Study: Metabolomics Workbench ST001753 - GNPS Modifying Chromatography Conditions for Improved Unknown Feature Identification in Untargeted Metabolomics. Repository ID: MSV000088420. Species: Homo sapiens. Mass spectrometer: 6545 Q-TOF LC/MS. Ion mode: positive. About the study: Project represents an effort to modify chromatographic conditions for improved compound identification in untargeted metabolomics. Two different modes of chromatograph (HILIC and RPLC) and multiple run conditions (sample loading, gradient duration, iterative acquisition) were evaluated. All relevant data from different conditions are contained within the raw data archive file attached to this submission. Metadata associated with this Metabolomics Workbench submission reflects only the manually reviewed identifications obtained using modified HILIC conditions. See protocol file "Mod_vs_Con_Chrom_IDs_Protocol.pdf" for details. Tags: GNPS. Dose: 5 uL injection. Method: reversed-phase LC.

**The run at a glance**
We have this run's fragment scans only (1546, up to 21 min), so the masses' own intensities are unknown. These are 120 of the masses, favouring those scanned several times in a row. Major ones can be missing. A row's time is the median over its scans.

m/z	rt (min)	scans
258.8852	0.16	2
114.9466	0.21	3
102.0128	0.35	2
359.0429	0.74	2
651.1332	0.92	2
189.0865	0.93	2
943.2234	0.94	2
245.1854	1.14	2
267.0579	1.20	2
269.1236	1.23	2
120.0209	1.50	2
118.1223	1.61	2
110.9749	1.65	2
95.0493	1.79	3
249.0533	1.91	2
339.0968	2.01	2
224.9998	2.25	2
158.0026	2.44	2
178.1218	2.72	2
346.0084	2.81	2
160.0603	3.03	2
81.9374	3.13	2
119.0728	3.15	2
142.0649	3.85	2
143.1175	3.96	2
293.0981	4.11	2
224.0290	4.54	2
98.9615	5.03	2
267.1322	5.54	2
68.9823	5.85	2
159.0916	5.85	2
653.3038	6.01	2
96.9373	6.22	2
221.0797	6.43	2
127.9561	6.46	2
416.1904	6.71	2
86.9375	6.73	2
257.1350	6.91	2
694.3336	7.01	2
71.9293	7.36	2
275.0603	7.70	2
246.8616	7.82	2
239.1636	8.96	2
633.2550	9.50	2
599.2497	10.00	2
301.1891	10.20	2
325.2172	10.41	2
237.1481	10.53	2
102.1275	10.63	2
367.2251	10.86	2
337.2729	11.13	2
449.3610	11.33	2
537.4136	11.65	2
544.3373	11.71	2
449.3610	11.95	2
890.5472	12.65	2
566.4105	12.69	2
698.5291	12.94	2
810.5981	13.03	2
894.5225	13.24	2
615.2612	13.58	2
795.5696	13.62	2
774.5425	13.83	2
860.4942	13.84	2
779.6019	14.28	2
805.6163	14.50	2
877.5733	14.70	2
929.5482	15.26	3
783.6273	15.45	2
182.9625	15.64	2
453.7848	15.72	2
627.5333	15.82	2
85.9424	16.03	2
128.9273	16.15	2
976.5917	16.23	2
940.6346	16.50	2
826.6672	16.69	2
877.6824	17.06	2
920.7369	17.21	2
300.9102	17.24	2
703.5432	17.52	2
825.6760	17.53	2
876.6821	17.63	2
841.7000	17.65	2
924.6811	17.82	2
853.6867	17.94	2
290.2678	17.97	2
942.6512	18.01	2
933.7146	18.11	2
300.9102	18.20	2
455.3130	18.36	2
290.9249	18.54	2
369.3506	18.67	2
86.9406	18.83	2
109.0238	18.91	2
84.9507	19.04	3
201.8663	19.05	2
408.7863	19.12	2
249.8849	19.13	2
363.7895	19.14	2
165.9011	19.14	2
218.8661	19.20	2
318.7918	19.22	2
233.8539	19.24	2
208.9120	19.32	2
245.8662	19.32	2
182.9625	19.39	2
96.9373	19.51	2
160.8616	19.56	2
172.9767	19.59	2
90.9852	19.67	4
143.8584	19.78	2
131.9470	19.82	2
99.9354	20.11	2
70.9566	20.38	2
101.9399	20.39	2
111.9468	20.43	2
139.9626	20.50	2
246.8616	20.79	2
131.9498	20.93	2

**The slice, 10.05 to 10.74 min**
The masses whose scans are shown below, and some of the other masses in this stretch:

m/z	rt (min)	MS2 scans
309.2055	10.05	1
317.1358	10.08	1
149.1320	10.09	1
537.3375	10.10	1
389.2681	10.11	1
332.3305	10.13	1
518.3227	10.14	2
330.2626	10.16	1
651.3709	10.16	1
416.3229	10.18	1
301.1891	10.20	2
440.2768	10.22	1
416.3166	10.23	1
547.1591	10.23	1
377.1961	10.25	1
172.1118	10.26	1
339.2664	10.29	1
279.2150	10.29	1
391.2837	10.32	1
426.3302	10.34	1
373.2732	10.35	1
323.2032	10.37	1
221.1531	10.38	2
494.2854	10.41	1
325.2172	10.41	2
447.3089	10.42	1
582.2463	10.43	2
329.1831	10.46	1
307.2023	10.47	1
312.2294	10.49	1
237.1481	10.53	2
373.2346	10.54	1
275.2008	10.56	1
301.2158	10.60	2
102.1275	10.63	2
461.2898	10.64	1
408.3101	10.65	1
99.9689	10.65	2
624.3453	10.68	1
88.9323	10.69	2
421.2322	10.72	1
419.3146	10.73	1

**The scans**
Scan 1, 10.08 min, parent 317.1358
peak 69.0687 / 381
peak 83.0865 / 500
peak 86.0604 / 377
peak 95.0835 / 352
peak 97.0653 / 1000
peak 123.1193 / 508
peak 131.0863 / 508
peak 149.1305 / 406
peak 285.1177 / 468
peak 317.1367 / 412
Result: By mass alone: 97.0653 C6H9O+, 86.0604 C4H8NO+, 69.0687 C5H9+. Formula: undetermined. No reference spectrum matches.

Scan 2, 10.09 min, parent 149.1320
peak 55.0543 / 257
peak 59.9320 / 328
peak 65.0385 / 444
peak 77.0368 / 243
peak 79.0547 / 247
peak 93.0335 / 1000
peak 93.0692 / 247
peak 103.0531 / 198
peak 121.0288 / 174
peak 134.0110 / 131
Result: Tentative composition C11H17+. Another ion of the same compound would help confirm this. Some main peaks are unassigned, so the spectrum may be mixed.

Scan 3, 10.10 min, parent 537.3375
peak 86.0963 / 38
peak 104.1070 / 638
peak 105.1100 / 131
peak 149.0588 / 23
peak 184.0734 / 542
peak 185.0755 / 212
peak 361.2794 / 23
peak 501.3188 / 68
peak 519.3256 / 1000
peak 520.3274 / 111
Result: Mass differences fit H2O to 519.3256. By mass alone: 104.1070 C5H14NO+. Often a marker: 104.1070 (choline); isomers are possible. Formula: undetermined. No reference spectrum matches.

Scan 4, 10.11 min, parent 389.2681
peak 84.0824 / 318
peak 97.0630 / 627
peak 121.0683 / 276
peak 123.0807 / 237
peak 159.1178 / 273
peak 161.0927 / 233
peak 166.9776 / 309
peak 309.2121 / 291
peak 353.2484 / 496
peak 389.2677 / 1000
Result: By mass alone: 123.0807 C8H11O+. Formula: undetermined. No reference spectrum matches.

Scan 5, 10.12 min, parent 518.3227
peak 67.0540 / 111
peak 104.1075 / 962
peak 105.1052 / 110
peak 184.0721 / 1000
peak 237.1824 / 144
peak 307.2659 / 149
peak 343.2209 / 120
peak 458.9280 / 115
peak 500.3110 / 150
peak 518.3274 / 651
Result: Lipid: LPC 18:3 (C26H48NO7P, [M+H]+).
Peaks:
- 67.0540 = C5H7+
- 104.1075 = C5H14NO+
- 184.0721 = C5H15NO4P+
- 237.1824 = C15H25O2+
- 343.2209 = C15H36O6P+
- 500.3110 = C26H47NO6P+

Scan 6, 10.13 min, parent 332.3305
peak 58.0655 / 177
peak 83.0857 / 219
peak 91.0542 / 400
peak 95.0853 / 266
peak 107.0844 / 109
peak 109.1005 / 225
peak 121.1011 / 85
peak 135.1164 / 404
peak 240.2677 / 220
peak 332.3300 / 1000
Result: Tentative composition C23H42N+. Confidence 0.69.
Chance of each structure for C23H42N [M]+:
- Benzyl-dimethyl-tetradecylammonium, CCCCCCCCCCCCCC[N+](C)(C)Cc1ccccc1 0.10
- none of these 0.90
Peaks:
- 58.0655 = C3H8N+
- 83.0857 = C6H11+
- 91.0542 = C7H7+
- 95.0853 = C7H11+
- 107.0844 = C8H11+
- 109.1005 = C8H13+
- 121.1011 = C9H13+
- 135.1164 = C10H15+
- 240.2677 = C16H34N+
- 332.3300 = precursor

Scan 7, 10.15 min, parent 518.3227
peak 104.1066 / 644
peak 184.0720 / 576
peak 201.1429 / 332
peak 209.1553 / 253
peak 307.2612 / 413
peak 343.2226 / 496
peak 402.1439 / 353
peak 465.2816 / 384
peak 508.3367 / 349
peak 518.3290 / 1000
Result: Level 3: LPC 18:3 | C26H48NO7P | [M+H]+.
Peaks:
- 104.1066 = C5H14NO+
- 184.0720 = C5H15NO4P+
- 307.2612 = C20H35O2+
- 343.2226 = C15H36O6P+

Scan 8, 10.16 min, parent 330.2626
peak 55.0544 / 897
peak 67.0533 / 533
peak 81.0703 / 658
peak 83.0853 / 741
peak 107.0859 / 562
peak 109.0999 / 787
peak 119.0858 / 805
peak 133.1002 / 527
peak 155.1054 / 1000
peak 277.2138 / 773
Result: Tentative composition C18H36NO4+. Confidence 0.87.
Peaks:
- 55.0544 = C4H7+
- 67.0533 = C5H7+
- 81.0703 = C6H9+
- 83.0853 = C6H11+
- 107.0859 = C8H11+
- 109.0999 = C8H13+
- 119.0858 = C9H11+
- 133.1002 = C10H13+
- 155.1054 = C9H15O2+
- 277.2138 = C18H29O2+

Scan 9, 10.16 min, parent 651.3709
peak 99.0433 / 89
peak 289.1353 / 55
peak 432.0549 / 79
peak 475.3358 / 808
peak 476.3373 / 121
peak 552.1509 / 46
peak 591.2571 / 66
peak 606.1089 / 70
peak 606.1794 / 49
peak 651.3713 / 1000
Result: Tentative composition C33H56NaO11+. Confidence 0.60. Class: Steroids and steroid derivatives.
Peaks:
- 99.0433 = C5H7O2+
- 475.3358 = C27H48NaO5+
- 651.3713 = precursor

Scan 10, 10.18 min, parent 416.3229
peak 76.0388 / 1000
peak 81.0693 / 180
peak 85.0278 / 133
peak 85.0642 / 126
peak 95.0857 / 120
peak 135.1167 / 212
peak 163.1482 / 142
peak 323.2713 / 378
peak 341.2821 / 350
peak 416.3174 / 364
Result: By mass alone: 163.1482 C12H19+, 135.1167 C10H15+, 95.0857 C7H11+, 85.0278 C4H5O2+, 81.0693 C6H9+, 76.0388 C2H6NO2+. Formula: undetermined. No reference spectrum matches.

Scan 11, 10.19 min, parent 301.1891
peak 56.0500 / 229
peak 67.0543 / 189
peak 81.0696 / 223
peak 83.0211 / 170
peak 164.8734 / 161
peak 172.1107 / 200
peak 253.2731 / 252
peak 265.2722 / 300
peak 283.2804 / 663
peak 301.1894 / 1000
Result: Tentative composition C16H26N2NaO2+. Another ion of the same compound would help confirm this.

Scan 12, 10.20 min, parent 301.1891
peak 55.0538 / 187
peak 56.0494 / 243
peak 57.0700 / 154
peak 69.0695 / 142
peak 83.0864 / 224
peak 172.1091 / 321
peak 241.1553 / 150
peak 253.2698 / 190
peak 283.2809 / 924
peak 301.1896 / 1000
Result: By mass alone: 69.0695 C5H9+, 57.0700 C4H9+, 56.0494 C3H6N+, 55.0538 C4H7+. Formula: undetermined. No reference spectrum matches.

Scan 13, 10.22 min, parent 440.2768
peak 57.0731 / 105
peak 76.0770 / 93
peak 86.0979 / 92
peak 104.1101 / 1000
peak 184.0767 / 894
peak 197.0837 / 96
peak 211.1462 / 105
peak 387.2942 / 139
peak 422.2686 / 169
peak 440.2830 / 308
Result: Composition C20H43NO7P+; not identified further.

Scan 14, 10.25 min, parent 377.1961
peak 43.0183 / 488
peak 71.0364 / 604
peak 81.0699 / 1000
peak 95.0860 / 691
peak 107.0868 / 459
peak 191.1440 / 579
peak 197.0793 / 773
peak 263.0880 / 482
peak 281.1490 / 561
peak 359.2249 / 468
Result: Tentative composition C21H29O6+.

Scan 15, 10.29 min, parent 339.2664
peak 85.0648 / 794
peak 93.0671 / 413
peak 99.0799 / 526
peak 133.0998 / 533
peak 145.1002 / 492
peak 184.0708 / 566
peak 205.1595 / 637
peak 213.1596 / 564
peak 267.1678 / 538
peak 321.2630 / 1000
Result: By mass alone: 145.1002 C11H13+, 85.0648 C5H9O+. Formula: undetermined. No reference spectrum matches.

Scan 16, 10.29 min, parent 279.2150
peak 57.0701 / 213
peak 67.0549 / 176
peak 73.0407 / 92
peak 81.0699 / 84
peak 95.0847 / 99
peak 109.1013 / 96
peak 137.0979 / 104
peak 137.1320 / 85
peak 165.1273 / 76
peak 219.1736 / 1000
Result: By mass alone: 137.1320 C10H17+, 109.1013 C8H13+, 95.0847 C7H11+, 81.0699 C6H9+, 67.0549 C5H7+, 57.0701 C4H9+. Formula: undetermined. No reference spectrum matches.

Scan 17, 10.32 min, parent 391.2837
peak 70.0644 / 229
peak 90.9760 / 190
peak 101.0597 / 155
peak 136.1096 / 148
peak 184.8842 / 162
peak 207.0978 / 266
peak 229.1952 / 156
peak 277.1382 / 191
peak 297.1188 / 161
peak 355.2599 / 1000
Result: Mass differences fit 2 H2O to 355.2599. By mass alone: 101.0597 C5H9O2+, 70.0644 C4H8N+. Often a marker: 70.0644 (proline immonium); isomers are possible. Formula: undetermined. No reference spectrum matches.

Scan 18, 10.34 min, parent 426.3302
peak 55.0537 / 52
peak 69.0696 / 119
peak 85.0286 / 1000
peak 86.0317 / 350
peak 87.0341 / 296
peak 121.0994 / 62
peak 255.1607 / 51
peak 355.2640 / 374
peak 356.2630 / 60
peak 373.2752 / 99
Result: By mass alone: 85.0286 C4H5O2+, 69.0696 C5H9+, 55.0537 C4H7+. Formula: undetermined. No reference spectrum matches.

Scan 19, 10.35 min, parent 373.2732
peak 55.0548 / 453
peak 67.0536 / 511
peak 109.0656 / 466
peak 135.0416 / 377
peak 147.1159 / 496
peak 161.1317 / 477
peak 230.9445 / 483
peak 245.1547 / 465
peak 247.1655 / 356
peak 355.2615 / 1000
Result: Composition C24H37O3+; not identified further.

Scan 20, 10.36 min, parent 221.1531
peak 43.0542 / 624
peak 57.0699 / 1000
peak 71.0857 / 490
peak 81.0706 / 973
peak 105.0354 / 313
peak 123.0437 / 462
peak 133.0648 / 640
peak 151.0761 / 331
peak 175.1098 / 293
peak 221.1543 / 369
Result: C14H21O2+; most likely C14H20O2 as [M+H]+. No structure assigned. Confidence 0.96. Class: Organooxygen compounds.
Chance of each structure for C14H20O2 [M+H]+:
- 1-(4-ethoxyphenyl)-4-methylpentan-1-one, CCOc1ccc(C(=O)CCC(C)C)cc1 0.14
- none of these 0.86
Peaks:
- 43.0542 = C3H7+
- 57.0699 = C4H9+
- 71.0857 = C5H11+
- 81.0706 = C6H9+
- 123.0437 = C7H7O2+
- 133.0648 = C9H9O+
- 175.1098 = C12H15O+
- 221.1543 = precursor

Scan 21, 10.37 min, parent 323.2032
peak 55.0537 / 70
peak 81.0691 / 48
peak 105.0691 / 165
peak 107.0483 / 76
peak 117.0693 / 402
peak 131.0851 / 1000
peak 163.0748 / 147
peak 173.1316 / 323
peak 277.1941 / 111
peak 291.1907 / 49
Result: Composition C22H27O2+; not identified further. Confidence 0.99.
Peaks:
- 55.0537 = C4H7+
- 81.0691 = C6H9+
- 105.0691 = C8H9+
- 107.0483 = C7H7O+
- 117.0693 = C9H9+
- 131.0851 = C10H11+
- 163.0748 = C10H11O2+
- 173.1316 = C13H17+
- 277.1941 = C21H25+

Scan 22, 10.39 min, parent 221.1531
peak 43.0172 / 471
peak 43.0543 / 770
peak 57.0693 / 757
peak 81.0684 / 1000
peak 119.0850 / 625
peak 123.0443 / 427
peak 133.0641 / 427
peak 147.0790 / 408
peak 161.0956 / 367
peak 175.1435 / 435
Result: C14H21O2+; most likely C14H20O2 as [M+H]+. No structure assigned. Confidence 0.97.
Peaks:
- 43.0172 = C2H3O+
- 43.0543 = C3H7+
- 57.0693 = C4H9+
- 81.0684 = C6H9+
- 119.0850 = C9H11+
- 123.0443 = C7H7O2+
- 133.0641 = C9H9O+
- 147.0790 = C10H11O+
- 161.0956 = C11H13O+

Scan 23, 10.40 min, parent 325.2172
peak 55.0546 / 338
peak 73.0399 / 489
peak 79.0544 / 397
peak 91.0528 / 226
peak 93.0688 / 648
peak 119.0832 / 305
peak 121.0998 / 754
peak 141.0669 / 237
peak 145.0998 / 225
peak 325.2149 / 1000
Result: Composition C22H29O2+; not identified further. Confidence 0.97.
Peaks:
- 55.0546 = C4H7+
- 79.0544 = C6H7+
- 91.0528 = C7H7+
- 93.0688 = C7H9+
- 121.0998 = C9H13+
- 145.0998 = C11H13+
- 325.2149 = precursor

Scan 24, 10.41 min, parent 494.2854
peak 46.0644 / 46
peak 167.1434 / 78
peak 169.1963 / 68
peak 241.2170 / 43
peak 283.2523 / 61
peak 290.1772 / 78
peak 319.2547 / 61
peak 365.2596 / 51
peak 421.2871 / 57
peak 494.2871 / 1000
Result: By mass alone: 46.0644 C2H8N+. Formula: undetermined. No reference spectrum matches.

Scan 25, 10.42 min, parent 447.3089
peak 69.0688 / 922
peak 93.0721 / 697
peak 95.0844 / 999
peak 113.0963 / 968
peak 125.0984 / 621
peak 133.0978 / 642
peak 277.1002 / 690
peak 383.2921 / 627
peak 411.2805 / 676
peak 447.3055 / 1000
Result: Mass differences fit CH2O2 + H2O to 383.2921. By mass alone: 113.0963 C7H13O+, 69.0688 C5H9+. Formula: undetermined. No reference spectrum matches.

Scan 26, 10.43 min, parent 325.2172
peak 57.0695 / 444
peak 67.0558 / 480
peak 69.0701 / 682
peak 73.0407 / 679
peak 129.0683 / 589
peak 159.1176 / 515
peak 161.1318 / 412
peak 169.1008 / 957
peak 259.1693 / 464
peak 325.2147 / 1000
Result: C22H29O2+; most likely C22H28O2 as [M+H]+. No structure assigned. Confidence 0.84.
Peaks:
- 57.0695 = C4H9+
- 69.0701 = C5H9+
- 129.0683 = C10H9+
- 161.1318 = C12H17+
- 169.1008 = C13H13+
- 259.1693 = C17H23O2+
- 325.2147 = precursor

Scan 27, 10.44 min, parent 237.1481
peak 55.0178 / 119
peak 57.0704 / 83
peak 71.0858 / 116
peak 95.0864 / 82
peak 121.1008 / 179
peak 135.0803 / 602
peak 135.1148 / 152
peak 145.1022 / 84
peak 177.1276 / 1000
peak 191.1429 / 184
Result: Composition C14H21O3+; not identified further. Confidence 0.95.
Peaks:
- 55.0178 = C3H3O+
- 57.0704 = C4H9+
- 71.0858 = C5H11+
- 121.1008 = C9H13+
- 135.0803 = C9H11O+
- 177.1276 = C12H17O+
- 191.1429 = C13H19O+

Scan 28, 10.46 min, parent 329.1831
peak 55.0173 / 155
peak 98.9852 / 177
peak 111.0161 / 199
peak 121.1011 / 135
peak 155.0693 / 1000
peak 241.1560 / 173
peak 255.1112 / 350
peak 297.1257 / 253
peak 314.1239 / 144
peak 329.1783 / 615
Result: By mass alone: 121.1011 C9H13+, 55.0173 C3H3O+. Formula: undetermined. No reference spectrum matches.

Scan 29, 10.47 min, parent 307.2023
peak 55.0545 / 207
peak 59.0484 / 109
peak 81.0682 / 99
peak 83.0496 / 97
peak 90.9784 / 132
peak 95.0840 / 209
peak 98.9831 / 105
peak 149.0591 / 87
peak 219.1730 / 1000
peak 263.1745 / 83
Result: By mass alone: 83.0496 C5H7O+, 59.0484 C3H7O+, 55.0545 C4H7+. Tentative formulas, best first: C17H27N2O3+ 0.47; C15H32O4P+ 0.09. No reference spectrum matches.

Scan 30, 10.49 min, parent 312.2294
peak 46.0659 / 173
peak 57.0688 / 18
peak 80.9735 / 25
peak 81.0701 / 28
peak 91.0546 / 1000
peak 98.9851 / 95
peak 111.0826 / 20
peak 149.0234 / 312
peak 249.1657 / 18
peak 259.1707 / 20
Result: By mass alone: 91.0546 C7H7+, 46.0659 C2H8N+. Often a marker: 91.0546 (benzyl or tropylium); isomers are possible. Formula: undetermined. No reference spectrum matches.

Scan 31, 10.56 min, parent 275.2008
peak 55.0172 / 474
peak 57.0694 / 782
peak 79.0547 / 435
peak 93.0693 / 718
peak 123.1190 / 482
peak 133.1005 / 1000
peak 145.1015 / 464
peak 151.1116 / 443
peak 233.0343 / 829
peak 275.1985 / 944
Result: Composition C18H27O2+; not identified further. Confidence 1.00.
Peaks:
- 55.0172 = C3H3O+
- 57.0694 = C4H9+
- 79.0547 = C6H7+
- 93.0693 = C7H9+
- 133.1005 = C10H13+
- 145.1015 = C11H13+
- 151.1116 = C10H15O+
- 275.1985 = precursor

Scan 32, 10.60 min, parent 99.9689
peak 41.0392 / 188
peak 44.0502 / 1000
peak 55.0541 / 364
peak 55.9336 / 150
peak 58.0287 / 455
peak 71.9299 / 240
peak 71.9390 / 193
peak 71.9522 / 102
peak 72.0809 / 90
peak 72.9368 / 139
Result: Formula: undetermined. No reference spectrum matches.

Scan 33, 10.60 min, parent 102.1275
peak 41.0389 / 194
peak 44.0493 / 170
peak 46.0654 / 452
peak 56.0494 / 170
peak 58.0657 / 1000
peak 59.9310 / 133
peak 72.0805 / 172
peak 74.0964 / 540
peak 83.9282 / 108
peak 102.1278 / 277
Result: C6H16N+; most likely C6H15N as [M+H]+. No structure assigned. Confidence 0.95. Class: Organonitrogen compounds.
Chance of each structure for C6H15N [M+H]+:
- Triethylamine, CCN(CC)CC 0.46
- none of these 0.54
Peaks:
- 41.0389 = C3H5+
- 44.0493 = C2H6N+
- 46.0654 = C2H8N+
- 58.0657 = C3H8N+
- 72.0805 = C4H10N+
- 74.0964 = C4H12N+
- 102.1278 = precursor

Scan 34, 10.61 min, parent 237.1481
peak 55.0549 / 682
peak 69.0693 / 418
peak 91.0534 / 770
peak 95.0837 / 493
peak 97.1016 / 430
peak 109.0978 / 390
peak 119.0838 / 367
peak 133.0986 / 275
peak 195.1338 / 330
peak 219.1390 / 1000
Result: Composition C14H21O3+; not identified further.

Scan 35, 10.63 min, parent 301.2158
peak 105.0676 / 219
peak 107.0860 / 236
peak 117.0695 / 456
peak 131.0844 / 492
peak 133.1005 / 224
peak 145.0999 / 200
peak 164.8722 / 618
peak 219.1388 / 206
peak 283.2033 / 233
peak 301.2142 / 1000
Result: Composition C20H29O2+; not identified further. Confidence 0.99.
Peaks:
- 107.0860 = C8H11+
- 117.0695 = C9H9+
- 131.0844 = C10H11+
- 133.1005 = C10H13+
- 145.0999 = C11H13+
- 283.2033 = C20H27O+
- 301.2142 = precursor

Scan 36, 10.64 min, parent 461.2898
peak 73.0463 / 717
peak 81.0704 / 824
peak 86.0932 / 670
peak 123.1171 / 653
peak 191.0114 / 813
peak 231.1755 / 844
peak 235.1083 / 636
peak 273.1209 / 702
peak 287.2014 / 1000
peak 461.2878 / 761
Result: By mass alone: 123.1171 C9H15+, 81.0704 C6H9+. Formula: undetermined. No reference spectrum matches.

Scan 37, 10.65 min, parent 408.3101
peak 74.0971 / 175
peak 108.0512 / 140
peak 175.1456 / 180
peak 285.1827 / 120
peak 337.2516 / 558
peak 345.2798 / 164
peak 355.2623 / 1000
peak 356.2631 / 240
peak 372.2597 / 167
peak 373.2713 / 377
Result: C24H42NO4+; most likely C24H38O4 as [M+NH4]+. No structure assigned. Confidence 0.91. Class: Steroids and steroid derivatives.
Peaks:
- 337.2516 = C24H33O+
- 355.2623 = C24H35O2+
- 373.2713 = C24H37O3+

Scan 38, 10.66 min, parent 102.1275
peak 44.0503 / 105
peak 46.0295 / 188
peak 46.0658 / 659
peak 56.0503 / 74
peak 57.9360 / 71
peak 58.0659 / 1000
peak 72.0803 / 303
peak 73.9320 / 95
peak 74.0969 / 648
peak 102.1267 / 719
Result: Tentatively Triethylamine, CCN(CC)CC or a related isomer (C6H15N, [M+H]+). Confidence 0.50. Class: Organonitrogen compounds.
Chance of each structure for C6H15N [M+H]+:
- Triethylamine, CCN(CC)CC 0.47
- none of these 0.53
Peaks:
- 44.0503 = C2H6N+
- 46.0658 = C2H8N+
- 58.0659 = C3H8N+
- 72.0803 = C4H10N+
- 74.0969 = C4H12N+
- 102.1267 = precursor

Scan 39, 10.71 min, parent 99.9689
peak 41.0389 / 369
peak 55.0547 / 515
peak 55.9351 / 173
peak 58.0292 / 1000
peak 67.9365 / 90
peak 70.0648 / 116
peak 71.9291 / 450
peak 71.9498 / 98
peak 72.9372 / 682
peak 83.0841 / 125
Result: Formula: undetermined. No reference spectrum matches.

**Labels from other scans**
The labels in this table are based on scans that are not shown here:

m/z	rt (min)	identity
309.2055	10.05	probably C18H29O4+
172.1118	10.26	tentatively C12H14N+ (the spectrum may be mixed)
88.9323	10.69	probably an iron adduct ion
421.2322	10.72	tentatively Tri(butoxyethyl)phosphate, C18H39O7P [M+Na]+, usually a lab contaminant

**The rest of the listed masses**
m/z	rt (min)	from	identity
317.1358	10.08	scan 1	no label
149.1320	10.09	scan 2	tentatively C11H17+ (the spectrum may be mixed)
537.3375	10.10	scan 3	no label
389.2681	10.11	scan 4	no label
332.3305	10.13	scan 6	tentatively C23H42N+
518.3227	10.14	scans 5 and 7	LPC 18:3, C26H48NO7P [M+H]+
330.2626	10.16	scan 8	tentatively C18H36NO4+
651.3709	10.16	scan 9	tentatively C33H56NaO11+
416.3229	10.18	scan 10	no label
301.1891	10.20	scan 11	tentatively C16H26N2NaO2+
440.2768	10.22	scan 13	probably C20H43NO7P+
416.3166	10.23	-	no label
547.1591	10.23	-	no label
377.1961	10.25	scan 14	tentatively C21H29O6+
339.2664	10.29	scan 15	no label
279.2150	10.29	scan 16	no label
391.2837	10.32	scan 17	no label
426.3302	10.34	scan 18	no label
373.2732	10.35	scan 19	probably C24H37O3+
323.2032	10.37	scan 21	C22H27O2+
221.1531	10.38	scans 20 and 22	probably C14H20O2 [M+H]+
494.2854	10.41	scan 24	no label
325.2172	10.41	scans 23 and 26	probably C22H28O2 [M+H]+
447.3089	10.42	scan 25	no label
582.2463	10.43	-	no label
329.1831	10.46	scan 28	no label
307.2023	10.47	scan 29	no label
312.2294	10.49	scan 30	no label
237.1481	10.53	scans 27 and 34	C14H21O3+
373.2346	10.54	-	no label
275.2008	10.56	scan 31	C18H27O2+
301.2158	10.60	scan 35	C20H29O2+
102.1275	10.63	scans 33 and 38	tentatively Triethylamine or an isomer, C6H15N [M+H]+, usually a lab contaminant
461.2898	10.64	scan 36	no label
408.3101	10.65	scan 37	probably C24H38O4 [M+NH4]+
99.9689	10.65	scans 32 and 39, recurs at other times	no label (perhaps background, or a peak's tail)
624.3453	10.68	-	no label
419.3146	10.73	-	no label